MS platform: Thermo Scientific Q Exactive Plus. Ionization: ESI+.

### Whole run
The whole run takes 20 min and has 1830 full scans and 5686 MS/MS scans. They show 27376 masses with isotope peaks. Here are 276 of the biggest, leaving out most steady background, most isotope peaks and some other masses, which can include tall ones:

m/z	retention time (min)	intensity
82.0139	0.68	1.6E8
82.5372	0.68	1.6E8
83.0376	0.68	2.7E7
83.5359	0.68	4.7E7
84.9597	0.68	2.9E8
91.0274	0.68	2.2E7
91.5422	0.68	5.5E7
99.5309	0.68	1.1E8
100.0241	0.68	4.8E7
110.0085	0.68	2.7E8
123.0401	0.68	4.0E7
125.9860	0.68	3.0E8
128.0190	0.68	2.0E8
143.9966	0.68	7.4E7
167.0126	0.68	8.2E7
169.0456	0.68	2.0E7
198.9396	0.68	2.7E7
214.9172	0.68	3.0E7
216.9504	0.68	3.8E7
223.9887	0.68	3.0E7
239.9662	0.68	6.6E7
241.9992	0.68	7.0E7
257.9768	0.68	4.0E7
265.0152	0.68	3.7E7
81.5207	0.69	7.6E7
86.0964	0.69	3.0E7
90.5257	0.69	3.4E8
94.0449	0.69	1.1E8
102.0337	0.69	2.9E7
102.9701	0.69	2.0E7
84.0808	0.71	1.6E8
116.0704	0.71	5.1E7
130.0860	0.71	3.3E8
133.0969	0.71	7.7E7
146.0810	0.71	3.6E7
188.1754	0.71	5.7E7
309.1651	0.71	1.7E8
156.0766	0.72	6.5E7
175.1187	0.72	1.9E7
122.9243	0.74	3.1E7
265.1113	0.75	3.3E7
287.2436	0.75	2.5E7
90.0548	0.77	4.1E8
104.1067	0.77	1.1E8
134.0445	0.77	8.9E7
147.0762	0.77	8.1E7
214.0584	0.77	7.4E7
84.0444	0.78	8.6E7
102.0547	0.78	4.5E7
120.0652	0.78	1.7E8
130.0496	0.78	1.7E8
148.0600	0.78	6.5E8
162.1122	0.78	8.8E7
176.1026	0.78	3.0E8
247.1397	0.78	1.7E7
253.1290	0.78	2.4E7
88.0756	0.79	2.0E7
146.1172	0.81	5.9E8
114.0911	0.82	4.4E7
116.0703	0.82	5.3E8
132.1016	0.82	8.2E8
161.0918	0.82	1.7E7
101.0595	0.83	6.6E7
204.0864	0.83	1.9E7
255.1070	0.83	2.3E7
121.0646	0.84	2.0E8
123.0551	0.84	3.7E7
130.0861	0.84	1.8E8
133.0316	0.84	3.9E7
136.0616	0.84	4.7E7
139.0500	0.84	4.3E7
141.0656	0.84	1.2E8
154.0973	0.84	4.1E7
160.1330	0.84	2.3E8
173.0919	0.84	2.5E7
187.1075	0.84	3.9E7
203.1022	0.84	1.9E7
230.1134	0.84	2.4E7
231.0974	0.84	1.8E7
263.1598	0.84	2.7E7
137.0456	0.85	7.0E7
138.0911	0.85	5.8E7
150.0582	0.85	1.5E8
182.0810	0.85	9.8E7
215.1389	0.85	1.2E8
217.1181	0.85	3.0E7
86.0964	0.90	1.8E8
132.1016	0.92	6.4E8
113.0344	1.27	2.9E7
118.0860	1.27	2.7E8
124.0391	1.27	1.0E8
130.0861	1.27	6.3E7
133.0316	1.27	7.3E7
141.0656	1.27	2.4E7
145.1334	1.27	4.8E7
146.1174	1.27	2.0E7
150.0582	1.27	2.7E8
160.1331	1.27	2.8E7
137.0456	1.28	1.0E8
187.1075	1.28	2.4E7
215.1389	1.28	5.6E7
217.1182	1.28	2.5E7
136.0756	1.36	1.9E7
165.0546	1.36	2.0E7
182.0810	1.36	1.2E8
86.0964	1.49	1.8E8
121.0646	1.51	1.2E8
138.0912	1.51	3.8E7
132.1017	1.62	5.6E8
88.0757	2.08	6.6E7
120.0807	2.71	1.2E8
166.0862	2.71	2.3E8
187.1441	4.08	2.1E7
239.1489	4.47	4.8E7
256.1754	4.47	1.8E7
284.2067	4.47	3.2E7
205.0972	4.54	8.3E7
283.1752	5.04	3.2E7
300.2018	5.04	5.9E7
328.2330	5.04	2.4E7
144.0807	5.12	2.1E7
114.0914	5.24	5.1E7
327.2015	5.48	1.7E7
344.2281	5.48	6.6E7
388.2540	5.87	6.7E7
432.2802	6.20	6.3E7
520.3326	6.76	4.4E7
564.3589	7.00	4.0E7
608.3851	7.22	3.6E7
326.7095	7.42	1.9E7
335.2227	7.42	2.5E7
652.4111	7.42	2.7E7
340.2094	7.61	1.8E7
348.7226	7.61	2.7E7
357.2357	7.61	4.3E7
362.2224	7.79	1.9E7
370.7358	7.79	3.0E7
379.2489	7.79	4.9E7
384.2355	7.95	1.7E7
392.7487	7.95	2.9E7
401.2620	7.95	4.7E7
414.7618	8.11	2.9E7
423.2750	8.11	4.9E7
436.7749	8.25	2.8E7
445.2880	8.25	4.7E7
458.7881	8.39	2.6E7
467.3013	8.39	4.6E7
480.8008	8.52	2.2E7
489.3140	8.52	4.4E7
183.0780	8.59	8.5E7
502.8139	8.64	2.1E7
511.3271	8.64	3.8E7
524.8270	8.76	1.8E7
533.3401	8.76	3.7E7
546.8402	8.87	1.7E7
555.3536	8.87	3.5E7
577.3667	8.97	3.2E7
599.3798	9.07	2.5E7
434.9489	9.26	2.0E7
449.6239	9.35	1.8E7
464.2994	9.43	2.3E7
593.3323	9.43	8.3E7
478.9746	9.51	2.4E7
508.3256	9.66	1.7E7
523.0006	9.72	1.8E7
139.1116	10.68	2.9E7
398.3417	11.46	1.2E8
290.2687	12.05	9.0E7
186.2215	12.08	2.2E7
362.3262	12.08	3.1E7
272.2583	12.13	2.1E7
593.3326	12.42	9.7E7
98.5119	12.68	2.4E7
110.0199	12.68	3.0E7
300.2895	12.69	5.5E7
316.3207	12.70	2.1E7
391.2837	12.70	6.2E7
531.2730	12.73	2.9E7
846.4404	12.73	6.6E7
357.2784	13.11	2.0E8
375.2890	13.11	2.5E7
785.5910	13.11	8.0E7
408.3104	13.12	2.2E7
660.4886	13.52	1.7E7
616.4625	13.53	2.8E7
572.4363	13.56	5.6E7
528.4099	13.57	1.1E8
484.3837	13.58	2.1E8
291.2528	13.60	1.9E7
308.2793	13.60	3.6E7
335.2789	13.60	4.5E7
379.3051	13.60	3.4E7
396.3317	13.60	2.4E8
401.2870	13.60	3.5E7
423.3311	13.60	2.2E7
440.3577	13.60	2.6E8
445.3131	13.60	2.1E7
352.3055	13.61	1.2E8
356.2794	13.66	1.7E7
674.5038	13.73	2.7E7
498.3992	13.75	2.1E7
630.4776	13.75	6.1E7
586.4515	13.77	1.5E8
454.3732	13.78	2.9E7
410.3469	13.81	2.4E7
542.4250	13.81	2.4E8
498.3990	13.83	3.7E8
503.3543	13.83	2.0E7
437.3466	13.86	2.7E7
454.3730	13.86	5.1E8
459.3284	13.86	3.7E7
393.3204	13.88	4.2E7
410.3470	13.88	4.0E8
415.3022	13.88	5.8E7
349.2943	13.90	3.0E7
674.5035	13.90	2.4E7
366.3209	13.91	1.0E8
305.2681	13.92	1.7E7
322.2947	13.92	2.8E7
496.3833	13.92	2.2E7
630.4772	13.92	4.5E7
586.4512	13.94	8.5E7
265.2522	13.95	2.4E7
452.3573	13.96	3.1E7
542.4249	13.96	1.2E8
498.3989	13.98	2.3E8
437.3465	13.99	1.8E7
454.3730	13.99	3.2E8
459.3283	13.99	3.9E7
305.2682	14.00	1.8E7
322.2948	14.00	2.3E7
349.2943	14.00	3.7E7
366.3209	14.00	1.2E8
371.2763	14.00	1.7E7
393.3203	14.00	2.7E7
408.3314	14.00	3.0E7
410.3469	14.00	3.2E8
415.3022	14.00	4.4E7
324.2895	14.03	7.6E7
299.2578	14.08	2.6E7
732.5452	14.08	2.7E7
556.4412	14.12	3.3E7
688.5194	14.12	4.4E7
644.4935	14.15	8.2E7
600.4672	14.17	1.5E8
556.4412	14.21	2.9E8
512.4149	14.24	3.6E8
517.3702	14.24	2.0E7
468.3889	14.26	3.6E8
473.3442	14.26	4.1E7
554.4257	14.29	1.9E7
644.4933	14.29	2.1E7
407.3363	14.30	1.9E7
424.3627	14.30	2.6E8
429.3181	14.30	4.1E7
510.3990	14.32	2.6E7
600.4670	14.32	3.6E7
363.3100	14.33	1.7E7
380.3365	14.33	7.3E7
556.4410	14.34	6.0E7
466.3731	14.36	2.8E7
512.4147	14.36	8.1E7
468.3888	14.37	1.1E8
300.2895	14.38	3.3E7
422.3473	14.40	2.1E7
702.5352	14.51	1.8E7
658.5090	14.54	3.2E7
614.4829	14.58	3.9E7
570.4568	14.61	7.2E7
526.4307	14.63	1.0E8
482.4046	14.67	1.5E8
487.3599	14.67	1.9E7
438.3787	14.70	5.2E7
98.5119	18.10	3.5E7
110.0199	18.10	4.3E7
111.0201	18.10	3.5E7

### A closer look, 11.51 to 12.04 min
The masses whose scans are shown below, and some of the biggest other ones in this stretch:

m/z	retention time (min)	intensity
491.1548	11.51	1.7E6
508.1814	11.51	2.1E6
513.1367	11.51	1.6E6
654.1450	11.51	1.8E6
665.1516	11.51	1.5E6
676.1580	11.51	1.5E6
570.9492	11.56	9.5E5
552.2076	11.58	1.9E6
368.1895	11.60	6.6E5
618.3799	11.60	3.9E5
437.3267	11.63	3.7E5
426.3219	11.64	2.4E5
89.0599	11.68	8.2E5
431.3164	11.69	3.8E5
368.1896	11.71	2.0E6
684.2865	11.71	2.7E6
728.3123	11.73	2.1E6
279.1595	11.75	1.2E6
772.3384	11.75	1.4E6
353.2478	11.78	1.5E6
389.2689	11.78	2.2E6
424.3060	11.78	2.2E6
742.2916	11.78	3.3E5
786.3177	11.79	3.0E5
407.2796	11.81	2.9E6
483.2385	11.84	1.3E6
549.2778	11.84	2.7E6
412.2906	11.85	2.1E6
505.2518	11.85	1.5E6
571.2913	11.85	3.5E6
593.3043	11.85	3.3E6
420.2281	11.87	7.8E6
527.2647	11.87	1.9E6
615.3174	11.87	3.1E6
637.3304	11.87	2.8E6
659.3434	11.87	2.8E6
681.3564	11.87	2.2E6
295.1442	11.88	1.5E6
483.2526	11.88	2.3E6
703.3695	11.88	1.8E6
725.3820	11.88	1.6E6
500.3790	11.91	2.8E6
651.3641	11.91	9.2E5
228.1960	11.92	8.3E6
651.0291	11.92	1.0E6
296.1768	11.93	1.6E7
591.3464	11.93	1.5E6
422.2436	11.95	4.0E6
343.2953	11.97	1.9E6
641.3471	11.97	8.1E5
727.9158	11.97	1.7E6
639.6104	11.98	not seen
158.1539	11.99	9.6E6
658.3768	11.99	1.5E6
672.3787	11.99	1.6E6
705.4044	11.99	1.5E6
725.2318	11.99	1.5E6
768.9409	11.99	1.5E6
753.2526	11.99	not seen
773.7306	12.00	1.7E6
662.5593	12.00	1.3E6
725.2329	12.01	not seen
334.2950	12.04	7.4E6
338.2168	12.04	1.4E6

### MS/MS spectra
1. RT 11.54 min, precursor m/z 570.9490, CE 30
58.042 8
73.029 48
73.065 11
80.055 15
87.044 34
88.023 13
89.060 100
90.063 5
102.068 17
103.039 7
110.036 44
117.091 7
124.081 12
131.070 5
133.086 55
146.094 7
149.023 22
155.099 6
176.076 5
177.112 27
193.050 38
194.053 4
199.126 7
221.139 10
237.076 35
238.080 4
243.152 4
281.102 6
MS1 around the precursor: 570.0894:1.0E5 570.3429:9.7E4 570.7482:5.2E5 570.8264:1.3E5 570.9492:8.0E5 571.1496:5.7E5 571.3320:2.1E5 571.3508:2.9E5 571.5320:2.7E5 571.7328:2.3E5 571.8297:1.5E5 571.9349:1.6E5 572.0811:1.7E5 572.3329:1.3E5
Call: Small ions: 131.070 C6H11O3+, 117.091 C6H13O2+, 103.039 C4H7O3+, 89.060 C4H9O2+, 87.044 C4H7O2+, 73.065 C4H9O+, 73.029 C3H5O2+. The spectrum may be mixed.

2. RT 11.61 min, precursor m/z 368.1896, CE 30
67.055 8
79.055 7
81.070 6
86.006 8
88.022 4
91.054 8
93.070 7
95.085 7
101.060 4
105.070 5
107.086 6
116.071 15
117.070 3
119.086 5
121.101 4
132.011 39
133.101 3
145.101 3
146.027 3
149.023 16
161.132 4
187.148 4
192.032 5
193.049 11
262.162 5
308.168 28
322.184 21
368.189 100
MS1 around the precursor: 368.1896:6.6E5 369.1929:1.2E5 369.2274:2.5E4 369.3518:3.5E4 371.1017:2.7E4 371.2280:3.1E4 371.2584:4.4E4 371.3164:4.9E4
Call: C19H30NO4S+; most likely C19H29NO4S as [M+H]+. No structure assigned.
Peak assignments:
- 368.189 C19H30NO4S+ (precursor)
- 322.184 C18H28NO2S+ (CH2O2 lost)
- 308.168 C17H26NO2S+ (C2H4O2 lost)
- 262.162 C16H24NS+ (C3H6O4 lost)
- 193.049 C10H9O4+ (C9H21NS lost)
- 192.032 C6H10NO4S+ (C13H20 lost)
- 187.148 C14H19+ (C5H11NO4S lost)
- 161.132 C12H17+
- 149.023 C8H5O3+
- 146.027 C5H8NO2S+
- 145.101 C11H13+
- 132.011 C4H6NO2S+
- 121.101 C9H13+
- 119.086 C9H11+
- 117.070 C9H9+
- 116.071 C5H10NO2+
- 107.086 C8H11+
- 105.070 C8H9+
- 101.060 C5H9O2+
- 95.085 C7H11+
- 93.070 C7H9+
- 91.054 C7H7+
- 88.022 C3H6NS+
- 86.006 C3H4NS+
- 81.070 C6H9+
- 79.055 C6H7+
- 67.055 C5H7+

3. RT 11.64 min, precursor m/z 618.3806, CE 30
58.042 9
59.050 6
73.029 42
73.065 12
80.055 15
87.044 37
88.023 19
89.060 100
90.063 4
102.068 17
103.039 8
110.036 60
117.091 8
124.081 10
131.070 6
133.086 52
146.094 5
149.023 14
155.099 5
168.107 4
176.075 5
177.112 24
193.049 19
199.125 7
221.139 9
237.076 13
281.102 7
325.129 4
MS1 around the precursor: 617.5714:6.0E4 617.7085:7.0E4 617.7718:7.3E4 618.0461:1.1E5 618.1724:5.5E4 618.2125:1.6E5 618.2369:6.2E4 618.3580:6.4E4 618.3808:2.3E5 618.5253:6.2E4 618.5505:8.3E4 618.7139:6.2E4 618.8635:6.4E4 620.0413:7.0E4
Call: Small ions: 131.070 C6H11O3+, 117.091 C6H13O2+, 103.039 C4H7O3+, 89.060 C4H9O2+, 87.044 C4H7O2+, 73.065 C4H9O+, 73.029 C3H5O2+, 59.050 C3H7O+. The spectrum may be mixed.

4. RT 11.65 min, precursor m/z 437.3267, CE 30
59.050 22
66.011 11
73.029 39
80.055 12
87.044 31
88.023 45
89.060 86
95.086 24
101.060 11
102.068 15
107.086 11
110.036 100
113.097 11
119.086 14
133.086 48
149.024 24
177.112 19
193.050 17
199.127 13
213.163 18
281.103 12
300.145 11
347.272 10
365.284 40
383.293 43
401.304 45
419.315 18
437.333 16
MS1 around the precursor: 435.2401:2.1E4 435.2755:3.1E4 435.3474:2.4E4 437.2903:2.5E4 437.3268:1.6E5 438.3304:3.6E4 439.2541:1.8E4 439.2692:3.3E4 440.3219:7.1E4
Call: Best ion formula, uncertain: C26H45O5+.
Peak assignments:
- 419.315 C26H43O4+ (H2O lost)
- 401.304 C26H41O3+ (2 H2O lost)
- 383.293 C26H39O2+ (3 H2O lost)
- 365.284 C26H37O+
- 213.163 C16H21+
- 193.050 C10H9O4+
- 149.024 C8H5O3+
- 119.086 C9H11+
- 113.097 C7H13O+
- 110.036 C6H6O2+•
- 107.086 C8H11+
- 101.060 C5H9O2+
- 95.086 C7H11+
- 87.044 C4H7O2+
- 73.029 C3H5O2+
- 66.011 C4H2O+•
- 59.050 C3H7O+

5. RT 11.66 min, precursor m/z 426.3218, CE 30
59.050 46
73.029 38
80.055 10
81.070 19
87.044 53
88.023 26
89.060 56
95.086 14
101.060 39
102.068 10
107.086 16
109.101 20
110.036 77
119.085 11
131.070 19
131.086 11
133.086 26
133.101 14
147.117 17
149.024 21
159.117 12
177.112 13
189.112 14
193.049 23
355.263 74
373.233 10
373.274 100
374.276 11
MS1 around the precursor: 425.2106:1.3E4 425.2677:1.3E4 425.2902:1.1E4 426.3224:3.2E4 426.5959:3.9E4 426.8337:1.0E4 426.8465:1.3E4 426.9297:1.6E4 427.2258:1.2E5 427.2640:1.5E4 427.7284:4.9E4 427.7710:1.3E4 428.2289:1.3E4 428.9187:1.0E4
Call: C24H44NO5+; most likely C24H40O5 as [M+NH4]+. No structure assigned. Class: Steroids and steroid derivatives. The spectrum may be mixed.
Structure candidates for C24H40O5 [M+NH4]+, most likely first:
- 0.21 Muricholic acid, CC(CCC(=O)O)C1CCC2C3C(O)C(O)C4CC(O)CCC4(C)C3CCC12C
- 0.07 cholic acid, CC(CCC(=O)O)C1CCC2C3C(O)CC4CC(O)CCC4(C)C3CC(O)C12C
- 0.04 avicholic acid, CC(CCC(=O)O)C1C(O)CC2C3C(O)CC4CC(O)CCC4(C)C3CCC21C
- 0.68 none of these
Peak assignments:
- 373.274 C24H37O3+ (2 H2O + NH3 lost)
- 355.263 C24H35O2+
- 193.049 C10H9O4+
- 189.112 C9H17O4+
- 159.117 C12H15+
- 149.024 C8H5O3+
- 147.117 C11H15+
- 131.086 C10H11+
- 131.070 C6H11O3+
- 119.085 C9H11+
- 110.036 C6H6O2+•
- 109.101 C8H13+
- 107.086 C8H11+
- 101.060 C5H9O2+
- 95.086 C7H11+
- 87.044 C4H7O2+
- 81.070 C6H9+
- 73.029 C3H5O2+
- 59.050 C3H7O+

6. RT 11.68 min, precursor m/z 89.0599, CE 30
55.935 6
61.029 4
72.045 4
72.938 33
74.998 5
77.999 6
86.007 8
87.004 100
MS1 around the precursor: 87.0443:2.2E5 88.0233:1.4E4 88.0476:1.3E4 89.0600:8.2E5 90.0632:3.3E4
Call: The ion is C4H9O2+. This scan alone may not settle the call. Much of the strong signal is not assigned to this ion.

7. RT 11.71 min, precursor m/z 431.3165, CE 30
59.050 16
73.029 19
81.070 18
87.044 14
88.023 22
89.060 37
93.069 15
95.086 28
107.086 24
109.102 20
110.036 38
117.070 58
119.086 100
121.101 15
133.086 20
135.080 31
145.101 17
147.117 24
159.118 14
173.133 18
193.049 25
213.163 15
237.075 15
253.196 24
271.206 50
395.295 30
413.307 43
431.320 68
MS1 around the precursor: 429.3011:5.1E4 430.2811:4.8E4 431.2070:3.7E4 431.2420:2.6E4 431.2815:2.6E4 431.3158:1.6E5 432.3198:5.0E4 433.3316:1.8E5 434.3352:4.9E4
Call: Losses from the precursor: H2O to 413.307, 2 H2O to 395.295. Small ions: 173.133 C13H17+, 147.117 C11H15+, 145.101 C11H13+, 135.080 C9H11O+, 121.101 C9H13+, 119.086 C9H11+, 117.070 C9H9+, 109.102 C8H13+, 107.086 C8H11+, 95.086 C7H11+, 93.069 C7H9+, 89.060 C4H9O2+, 87.044 C4H7O2+, 81.070 C6H9+, 73.029 C3H5O2+, 59.050 C3H7O+. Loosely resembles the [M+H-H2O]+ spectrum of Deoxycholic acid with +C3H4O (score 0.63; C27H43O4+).

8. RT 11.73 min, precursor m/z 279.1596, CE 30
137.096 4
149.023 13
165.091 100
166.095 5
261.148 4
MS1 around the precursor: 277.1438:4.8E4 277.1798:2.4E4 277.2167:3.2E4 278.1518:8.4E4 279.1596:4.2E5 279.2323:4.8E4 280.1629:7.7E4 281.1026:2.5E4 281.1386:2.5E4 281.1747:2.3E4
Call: [M+H]+ of C16H22O4; best candidate, uncertain: alpha-Cehc, Cc1c(C)c2c(c(C)c1O)CCC(C)(CCC(=O)O)O2. Class: Benzopyrans.
Structure candidates for C16H22O4 [M+H]+, most likely first:
- 0.52 alpha-Cehc, Cc1c(C)c2c(c(C)c1O)CCC(C)(CCC(=O)O)O2
- 0.08 Cc1c(C)c2c(c(C)c1O)CC(CCC(=O)O)C(C)O2
- 0.06 alpha-tocopheronolactone, Cc1c(C)c(O)c(CCC2(C)CCC(=O)O2)c(C)c1O
- 0.04 Cc1c(C)c2c(c(C)c1O)CC(CC(=O)O)C(C)(C)O2
- 0.30 none of these
Peak assignments:
- 165.091 C10H13O2+ (C6H10O2 lost)
- 149.023 C8H5O3+ (C8H18O lost)

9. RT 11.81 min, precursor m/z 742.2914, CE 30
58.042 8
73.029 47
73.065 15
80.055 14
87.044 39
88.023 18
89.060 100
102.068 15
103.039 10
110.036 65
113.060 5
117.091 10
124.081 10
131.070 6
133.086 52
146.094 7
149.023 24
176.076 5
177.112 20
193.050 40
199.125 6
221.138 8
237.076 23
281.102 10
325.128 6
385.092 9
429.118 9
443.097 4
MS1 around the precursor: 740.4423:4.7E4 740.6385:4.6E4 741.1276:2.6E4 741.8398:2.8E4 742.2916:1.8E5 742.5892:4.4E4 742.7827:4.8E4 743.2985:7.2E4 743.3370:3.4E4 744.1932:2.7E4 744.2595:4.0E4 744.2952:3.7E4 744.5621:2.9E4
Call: C34H48NO17+; most likely C34H44O17 as [M+NH4]+. No structure assigned.
Peak assignments:
- 429.118 C22H21O9+
- 385.092 C20H17O8+
- 325.128 C16H21O7+
- 281.102 C14H17O6+
- 237.076 C12H13O5+
- 221.138 C10H21O5+
- 193.050 C10H9O4+
- 177.112 C8H17O4+
- 149.023 C8H5O3+
- 131.070 C6H11O3+
- 117.091 C6H13O2+
- 113.060 C6H9O2+
- 110.036 C6H6O2+•
- 103.039 C4H7O3+
- 89.060 C4H9O2+
- 87.044 C4H7O2+
- 73.065 C4H9O+
- 73.029 C3H5O2+

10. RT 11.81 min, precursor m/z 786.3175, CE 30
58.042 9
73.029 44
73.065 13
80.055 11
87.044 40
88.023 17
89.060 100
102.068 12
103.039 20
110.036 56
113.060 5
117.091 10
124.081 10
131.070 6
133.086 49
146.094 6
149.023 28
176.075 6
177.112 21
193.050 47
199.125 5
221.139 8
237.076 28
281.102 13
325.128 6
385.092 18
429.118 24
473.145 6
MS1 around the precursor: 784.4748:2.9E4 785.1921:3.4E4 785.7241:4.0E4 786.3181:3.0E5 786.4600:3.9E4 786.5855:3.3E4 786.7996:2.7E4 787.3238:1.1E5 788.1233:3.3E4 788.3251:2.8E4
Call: C36H52NO18+; most likely C36H48O18 as [M+NH4]+. No structure assigned.
Peak assignments:
- 473.145 C24H25O10+
- 429.118 C22H21O9+
- 385.092 C20H17O8+
- 325.128 C16H21O7+
- 281.102 C14H17O6+
- 237.076 C12H13O5+
- 221.139 C10H21O5+
- 193.050 C10H9O4+
- 177.112 C8H17O4+
- 149.023 C8H5O3+
- 131.070 C6H11O3+
- 117.091 C6H13O2+
- 113.060 C6H9O2+
- 110.036 C6H6O2+•
- 103.039 C4H7O3+
- 89.060 C4H9O2+
- 87.044 C4H7O2+
- 73.065 C4H9O+
- 73.029 C3H5O2+

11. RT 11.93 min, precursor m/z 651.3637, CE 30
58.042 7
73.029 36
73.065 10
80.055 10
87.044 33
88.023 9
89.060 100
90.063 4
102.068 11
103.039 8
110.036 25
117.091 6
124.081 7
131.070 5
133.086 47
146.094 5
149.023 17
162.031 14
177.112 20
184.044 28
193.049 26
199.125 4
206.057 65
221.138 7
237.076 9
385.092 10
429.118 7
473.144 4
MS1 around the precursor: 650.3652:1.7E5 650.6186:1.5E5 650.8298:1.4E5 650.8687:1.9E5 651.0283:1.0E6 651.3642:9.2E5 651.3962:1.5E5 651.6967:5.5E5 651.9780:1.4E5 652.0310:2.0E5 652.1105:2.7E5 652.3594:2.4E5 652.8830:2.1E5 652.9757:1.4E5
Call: Small ions: 131.070 C6H11O3+, 117.091 C6H13O2+, 103.039 C4H7O3+, 89.060 C4H9O2+, 87.044 C4H7O2+, 73.065 C4H9O+, 73.029 C3H5O2+. Formula candidates: C37H51N2O8+, score 0.11. The spectrum may be mixed.

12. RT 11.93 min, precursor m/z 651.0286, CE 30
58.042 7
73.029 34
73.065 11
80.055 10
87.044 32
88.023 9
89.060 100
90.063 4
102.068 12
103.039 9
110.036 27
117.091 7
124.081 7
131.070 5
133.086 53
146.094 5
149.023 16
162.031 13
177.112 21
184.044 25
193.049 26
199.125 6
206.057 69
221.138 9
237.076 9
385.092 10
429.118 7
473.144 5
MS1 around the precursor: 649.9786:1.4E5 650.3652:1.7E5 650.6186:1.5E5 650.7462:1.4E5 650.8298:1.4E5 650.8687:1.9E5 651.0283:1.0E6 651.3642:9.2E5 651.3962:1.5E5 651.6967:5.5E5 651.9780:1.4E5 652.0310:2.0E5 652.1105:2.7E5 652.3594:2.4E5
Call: Small ions: 117.091 C6H13O2+, 103.039 C4H7O3+, 89.060 C4H9O2+, 87.044 C4H7O2+, 73.065 C4H9O+, 73.029 C3H5O2+. Formula candidates: C26H21O16P2+, score 0.13. The spectrum may be mixed.

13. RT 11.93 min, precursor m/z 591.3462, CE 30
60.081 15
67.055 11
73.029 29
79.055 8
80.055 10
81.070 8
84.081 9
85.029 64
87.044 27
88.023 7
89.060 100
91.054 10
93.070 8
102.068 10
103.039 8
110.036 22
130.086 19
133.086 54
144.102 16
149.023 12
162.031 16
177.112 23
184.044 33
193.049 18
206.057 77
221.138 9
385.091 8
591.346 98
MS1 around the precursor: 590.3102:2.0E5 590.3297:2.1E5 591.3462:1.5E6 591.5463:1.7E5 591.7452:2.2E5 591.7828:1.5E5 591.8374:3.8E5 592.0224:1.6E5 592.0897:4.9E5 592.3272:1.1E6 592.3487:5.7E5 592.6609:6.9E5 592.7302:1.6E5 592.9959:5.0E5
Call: Best ion formula, uncertain: C32H51N2O6S+. The call may need more than this one scan. The spectrum may be mixed.
Peak assignments:
- 591.346 C32H51N2O6S+ (precursor)
- 206.057 C11H10O4+•
- 193.049 C10H9O4+
- 162.031 C9H6O3+•
- 149.023 C8H5O3+
- 144.102 C7H14NO2+
- 130.086 C6H12NO2+
- 110.036 C6H6O2+•
- 103.039 C4H7O3+
- 93.070 C7H9+
- 91.054 C7H7+
- 87.044 C4H7O2+
- 85.029 C4H5O2+
- 84.081 C5H10N+
- 81.070 C6H9+
- 79.055 C6H7+
- 73.029 C3H5O2+
- 67.055 C5H7+
- 60.081 C3H10N+

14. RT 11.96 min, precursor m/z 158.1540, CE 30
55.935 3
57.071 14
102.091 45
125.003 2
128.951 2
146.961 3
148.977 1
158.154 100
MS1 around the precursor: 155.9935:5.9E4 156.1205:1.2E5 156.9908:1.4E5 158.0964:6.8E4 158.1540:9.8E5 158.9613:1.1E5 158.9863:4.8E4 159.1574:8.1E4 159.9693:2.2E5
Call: Best ion formula, uncertain: C9H20NO+. The call may need more than this one scan.
Peak assignments:
- 158.154 C9H20NO+ (precursor)
- 102.091 C5H12NO+ (C4H8 lost)
- 57.071 C4H9+ (C5H11NO lost)

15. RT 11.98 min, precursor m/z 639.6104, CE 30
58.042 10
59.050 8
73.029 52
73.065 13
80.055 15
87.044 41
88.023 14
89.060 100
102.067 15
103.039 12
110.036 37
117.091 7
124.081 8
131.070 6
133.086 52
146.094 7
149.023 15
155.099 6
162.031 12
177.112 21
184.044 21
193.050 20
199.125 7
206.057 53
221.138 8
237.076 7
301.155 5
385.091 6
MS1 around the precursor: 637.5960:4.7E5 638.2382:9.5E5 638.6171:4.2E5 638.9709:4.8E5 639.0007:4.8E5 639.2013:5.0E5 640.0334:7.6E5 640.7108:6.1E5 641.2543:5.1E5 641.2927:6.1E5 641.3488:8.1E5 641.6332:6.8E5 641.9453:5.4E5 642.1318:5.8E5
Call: Small ions: 131.070 C6H11O3+, 117.091 C6H13O2+, 103.039 C4H7O3+, 89.060 C4H9O2+, 87.044 C4H7O2+, 73.065 C4H9O+, 73.029 C3H5O2+, 59.050 C3H7O+.

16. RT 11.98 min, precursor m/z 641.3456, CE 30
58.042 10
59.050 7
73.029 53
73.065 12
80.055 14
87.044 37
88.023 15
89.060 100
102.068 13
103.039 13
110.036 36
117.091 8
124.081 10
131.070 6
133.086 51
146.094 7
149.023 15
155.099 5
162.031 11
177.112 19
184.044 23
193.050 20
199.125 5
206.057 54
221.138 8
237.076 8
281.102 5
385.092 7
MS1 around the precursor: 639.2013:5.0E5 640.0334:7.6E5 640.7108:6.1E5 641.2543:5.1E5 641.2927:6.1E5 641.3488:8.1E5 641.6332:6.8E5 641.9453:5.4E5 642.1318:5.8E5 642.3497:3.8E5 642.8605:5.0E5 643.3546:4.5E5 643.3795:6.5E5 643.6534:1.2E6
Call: Small ions: 131.070 C6H11O3+, 117.091 C6H13O2+, 103.039 C4H7O3+, 89.060 C4H9O2+, 87.044 C4H7O2+, 73.065 C4H9O+, 73.029 C3H5O2+, 59.050 C3H7O+. Formula candidates: C33H54O10P+, score 0.16. The spectrum may be mixed.

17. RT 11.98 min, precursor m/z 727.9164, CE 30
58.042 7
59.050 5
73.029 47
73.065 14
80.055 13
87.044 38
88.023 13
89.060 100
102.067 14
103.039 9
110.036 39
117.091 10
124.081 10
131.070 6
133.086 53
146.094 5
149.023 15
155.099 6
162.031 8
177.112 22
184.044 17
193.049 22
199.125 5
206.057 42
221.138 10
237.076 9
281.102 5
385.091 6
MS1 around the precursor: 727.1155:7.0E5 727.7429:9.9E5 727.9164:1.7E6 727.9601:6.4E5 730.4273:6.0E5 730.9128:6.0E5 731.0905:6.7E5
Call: Small ions: 131.070 C6H11O3+, 117.091 C6H13O2+, 103.039 C4H7O3+, 89.060 C4H9O2+, 87.044 C4H7O2+, 73.065 C4H9O+, 73.029 C3H5O2+.

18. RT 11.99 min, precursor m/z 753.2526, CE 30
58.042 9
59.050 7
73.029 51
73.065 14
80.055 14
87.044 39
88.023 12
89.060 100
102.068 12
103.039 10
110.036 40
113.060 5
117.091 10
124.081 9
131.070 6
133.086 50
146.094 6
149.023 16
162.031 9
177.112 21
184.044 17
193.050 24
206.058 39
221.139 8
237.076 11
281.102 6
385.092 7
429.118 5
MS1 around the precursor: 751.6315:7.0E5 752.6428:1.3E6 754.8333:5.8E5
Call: Small ions: 131.070 C6H11O3+, 117.091 C6H13O2+, 113.060 C6H9O2+, 103.039 C4H7O3+, 89.060 C4H9O2+, 87.044 C4H7O2+, 73.065 C4H9O+, 73.029 C3H5O2+, 59.050 C3H7O+. Formula candidates: C42H41O13+, score 0.41.

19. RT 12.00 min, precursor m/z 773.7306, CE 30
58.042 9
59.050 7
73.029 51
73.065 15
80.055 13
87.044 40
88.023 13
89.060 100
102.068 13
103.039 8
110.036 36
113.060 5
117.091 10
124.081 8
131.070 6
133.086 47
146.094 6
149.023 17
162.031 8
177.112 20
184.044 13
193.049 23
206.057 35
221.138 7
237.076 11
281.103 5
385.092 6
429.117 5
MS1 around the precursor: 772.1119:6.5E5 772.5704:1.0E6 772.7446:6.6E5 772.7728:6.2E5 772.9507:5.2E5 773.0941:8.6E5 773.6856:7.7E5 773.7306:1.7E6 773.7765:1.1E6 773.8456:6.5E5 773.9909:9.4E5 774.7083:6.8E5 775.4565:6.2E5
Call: Small ions: 131.070 C6H11O3+, 117.091 C6H13O2+, 113.060 C6H9O2+, 103.039 C4H7O3+, 89.060 C4H9O2+, 87.044 C4H7O2+, 73.065 C4H9O+, 73.029 C3H5O2+, 59.050 C3H7O+. The spectrum may be mixed.

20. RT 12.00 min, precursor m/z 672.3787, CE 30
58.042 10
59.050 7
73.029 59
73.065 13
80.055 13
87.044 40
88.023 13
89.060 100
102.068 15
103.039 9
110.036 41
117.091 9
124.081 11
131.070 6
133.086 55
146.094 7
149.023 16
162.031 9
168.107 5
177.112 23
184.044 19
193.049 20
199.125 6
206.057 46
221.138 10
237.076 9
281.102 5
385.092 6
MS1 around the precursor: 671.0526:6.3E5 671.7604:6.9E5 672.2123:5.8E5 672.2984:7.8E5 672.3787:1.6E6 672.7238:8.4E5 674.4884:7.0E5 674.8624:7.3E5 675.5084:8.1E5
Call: Formula candidates: C30H58NO15+, score 0.52. Top candidate: [M+NH4]+ of C30H54O15. Assuming C30H58NO15+: fragment formulas: 281.102 C14H17O6+, 237.076 C12H13O5+, 221.138 C10H21O5+, 193.049 C10H9O4+, 177.112 C8H17O4+, 149.023 C8H5O3+, 131.070 C6H11O3+, 117.091 C6H13O2+, 103.039 C4H7O3+, 89.060 C4H9O2+, 87.044 C4H7O2+, 73.065 C4H9O+, 73.029 C3H5O2+, 59.050 C3H7O+. The spectrum may be mixed.

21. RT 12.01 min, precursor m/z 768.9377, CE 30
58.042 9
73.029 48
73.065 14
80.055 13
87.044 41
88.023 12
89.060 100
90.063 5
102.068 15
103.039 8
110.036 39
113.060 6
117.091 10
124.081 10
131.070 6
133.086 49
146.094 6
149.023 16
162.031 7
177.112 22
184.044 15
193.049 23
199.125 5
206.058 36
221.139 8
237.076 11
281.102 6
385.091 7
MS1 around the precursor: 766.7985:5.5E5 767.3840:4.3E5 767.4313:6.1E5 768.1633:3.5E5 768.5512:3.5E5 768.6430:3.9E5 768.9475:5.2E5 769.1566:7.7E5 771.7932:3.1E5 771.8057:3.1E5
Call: Small ions: 131.070 C6H11O3+, 117.091 C6H13O2+, 113.060 C6H9O2+, 103.039 C4H7O3+, 89.060 C4H9O2+, 87.044 C4H7O2+, 73.065 C4H9O+, 73.029 C3H5O2+.

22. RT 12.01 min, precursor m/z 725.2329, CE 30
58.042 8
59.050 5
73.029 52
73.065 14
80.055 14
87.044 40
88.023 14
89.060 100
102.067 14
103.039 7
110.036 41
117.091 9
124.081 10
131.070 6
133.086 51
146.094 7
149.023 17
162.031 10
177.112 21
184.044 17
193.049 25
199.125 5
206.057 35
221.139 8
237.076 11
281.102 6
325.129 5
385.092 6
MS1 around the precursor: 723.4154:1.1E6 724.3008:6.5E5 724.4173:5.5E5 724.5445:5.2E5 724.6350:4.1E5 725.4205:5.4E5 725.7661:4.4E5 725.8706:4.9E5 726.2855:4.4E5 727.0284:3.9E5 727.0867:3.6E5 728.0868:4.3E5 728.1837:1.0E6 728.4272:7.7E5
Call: Formula candidates: C26H45O23+, score 0.55. Top candidate: [M+H]+ of C26H44O23. Assuming C26H45O23+: fragment formulas: 385.092 C20H17O8+, 325.129 C16H21O7+, 281.102 C14H17O6+, 237.076 C12H13O5+, 221.139 C10H21O5+, 193.049 C10H9O4+, 177.112 C8H17O4+, 149.023 C8H5O3+, 131.070 C6H11O3+, 117.091 C6H13O2+, 103.039 C4H7O3+, 89.060 C4H9O2+, 87.044 C4H7O2+, 73.065 C4H9O+, 73.029 C3H5O2+, 59.050 C3H7O+.

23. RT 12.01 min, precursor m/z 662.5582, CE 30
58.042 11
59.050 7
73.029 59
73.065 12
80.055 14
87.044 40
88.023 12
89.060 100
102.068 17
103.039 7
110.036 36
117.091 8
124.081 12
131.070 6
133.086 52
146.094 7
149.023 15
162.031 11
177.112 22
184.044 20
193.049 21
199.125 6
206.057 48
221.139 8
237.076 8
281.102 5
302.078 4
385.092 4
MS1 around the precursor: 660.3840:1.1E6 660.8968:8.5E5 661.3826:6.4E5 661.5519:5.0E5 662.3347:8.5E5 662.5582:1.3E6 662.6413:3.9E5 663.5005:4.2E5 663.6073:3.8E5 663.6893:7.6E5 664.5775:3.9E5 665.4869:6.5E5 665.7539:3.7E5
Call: Small ions: 131.070 C6H11O3+, 117.091 C6H13O2+, 103.039 C4H7O3+, 89.060 C4H9O2+, 87.044 C4H7O2+, 73.065 C4H9O+, 73.029 C3H5O2+, 59.050 C3H7O+.

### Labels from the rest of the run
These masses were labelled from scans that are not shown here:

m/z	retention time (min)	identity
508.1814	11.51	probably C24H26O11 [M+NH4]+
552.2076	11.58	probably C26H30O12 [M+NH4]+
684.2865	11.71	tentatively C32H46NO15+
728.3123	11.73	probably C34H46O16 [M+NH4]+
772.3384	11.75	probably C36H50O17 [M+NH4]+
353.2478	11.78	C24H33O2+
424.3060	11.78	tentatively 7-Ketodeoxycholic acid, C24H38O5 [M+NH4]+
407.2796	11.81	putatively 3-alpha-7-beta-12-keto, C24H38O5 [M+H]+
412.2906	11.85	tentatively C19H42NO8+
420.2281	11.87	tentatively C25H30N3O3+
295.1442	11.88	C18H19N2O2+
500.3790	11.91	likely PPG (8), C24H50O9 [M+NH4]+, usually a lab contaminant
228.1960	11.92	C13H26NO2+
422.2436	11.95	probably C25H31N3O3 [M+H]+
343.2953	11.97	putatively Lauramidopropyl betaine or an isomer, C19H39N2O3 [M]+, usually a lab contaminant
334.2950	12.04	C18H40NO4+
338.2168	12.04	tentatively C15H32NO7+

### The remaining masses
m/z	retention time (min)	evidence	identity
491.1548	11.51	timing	probably [M+H]+ of the molecule that gives 508.1814 (C24H26O11)
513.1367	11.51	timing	probably [M+Na]+ of the molecule that gives 508.1814 (C24H26O11)
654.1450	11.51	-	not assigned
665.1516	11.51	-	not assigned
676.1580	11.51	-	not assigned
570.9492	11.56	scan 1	not assigned
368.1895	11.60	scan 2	probably C19H29NO4S [M+H]+
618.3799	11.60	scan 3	not assigned
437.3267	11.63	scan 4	tentatively C26H45O5+
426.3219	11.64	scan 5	probably C24H40O5 [M+NH4]+ (the spectrum may be mixed)
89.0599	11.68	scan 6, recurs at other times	probably C4H9O2+ (the spectrum may be mixed) (perhaps background, or a peak's tail)
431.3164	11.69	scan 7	not assigned
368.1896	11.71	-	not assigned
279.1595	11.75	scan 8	tentatively alpha-Cehc, C16H22O4 [M+H]+
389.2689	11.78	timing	probably [M+H-H2O]+ of the molecule that gives 424.3060 (tentatively 7-Ketodeoxycholic acid)
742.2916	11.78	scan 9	probably C34H44O17 [M+NH4]+
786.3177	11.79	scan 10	probably C36H48O18 [M+NH4]+
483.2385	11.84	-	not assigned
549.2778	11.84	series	probably an ethoxylated polymer, in a series with steps of C2H4O
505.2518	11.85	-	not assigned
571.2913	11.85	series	probably an ethoxylated polymer, in a series with steps of C2H4O
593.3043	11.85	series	probably an ethoxylated polymer, in a series with steps of C2H4O
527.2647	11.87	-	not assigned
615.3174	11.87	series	probably an ethoxylated polymer, in a series with steps of C2H4O
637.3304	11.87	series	probably an ethoxylated polymer, in a series with steps of C2H4O
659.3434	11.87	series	probably an ethoxylated polymer, in a series with steps of C2H4O
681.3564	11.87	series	probably an ethoxylated polymer, in a series with steps of C2H4O
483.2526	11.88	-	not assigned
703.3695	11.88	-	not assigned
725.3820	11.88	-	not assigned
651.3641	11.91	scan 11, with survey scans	probably an isotope peak of 651.0291
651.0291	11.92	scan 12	not assigned
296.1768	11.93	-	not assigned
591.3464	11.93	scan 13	tentatively C32H51N2O6S+ (the spectrum may be mixed)
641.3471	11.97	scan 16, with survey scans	probably an isotope peak of 641.0125
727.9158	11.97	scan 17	not assigned
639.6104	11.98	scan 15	not assigned
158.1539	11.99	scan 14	tentatively C9H20NO+
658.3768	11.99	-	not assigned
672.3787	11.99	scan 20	not assigned
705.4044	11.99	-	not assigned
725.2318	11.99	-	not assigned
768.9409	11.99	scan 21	not assigned
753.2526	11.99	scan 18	not assigned
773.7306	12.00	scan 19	not assigned
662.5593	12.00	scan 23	not assigned
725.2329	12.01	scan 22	not assigned

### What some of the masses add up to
- At 11.51 min, 3 masses probably come from one molecule, C24H26O11: 508.1814 [M+NH4]+, 491.1548 [M+H]+ and 513.1367 [M+Na]+.
- At 11.78 min, 2 masses probably come from one molecule, tentatively 7-Ketodeoxycholic acid (C24H38O5): 424.3060 [M+NH4]+ and 389.2689 [M+H-H2O]+.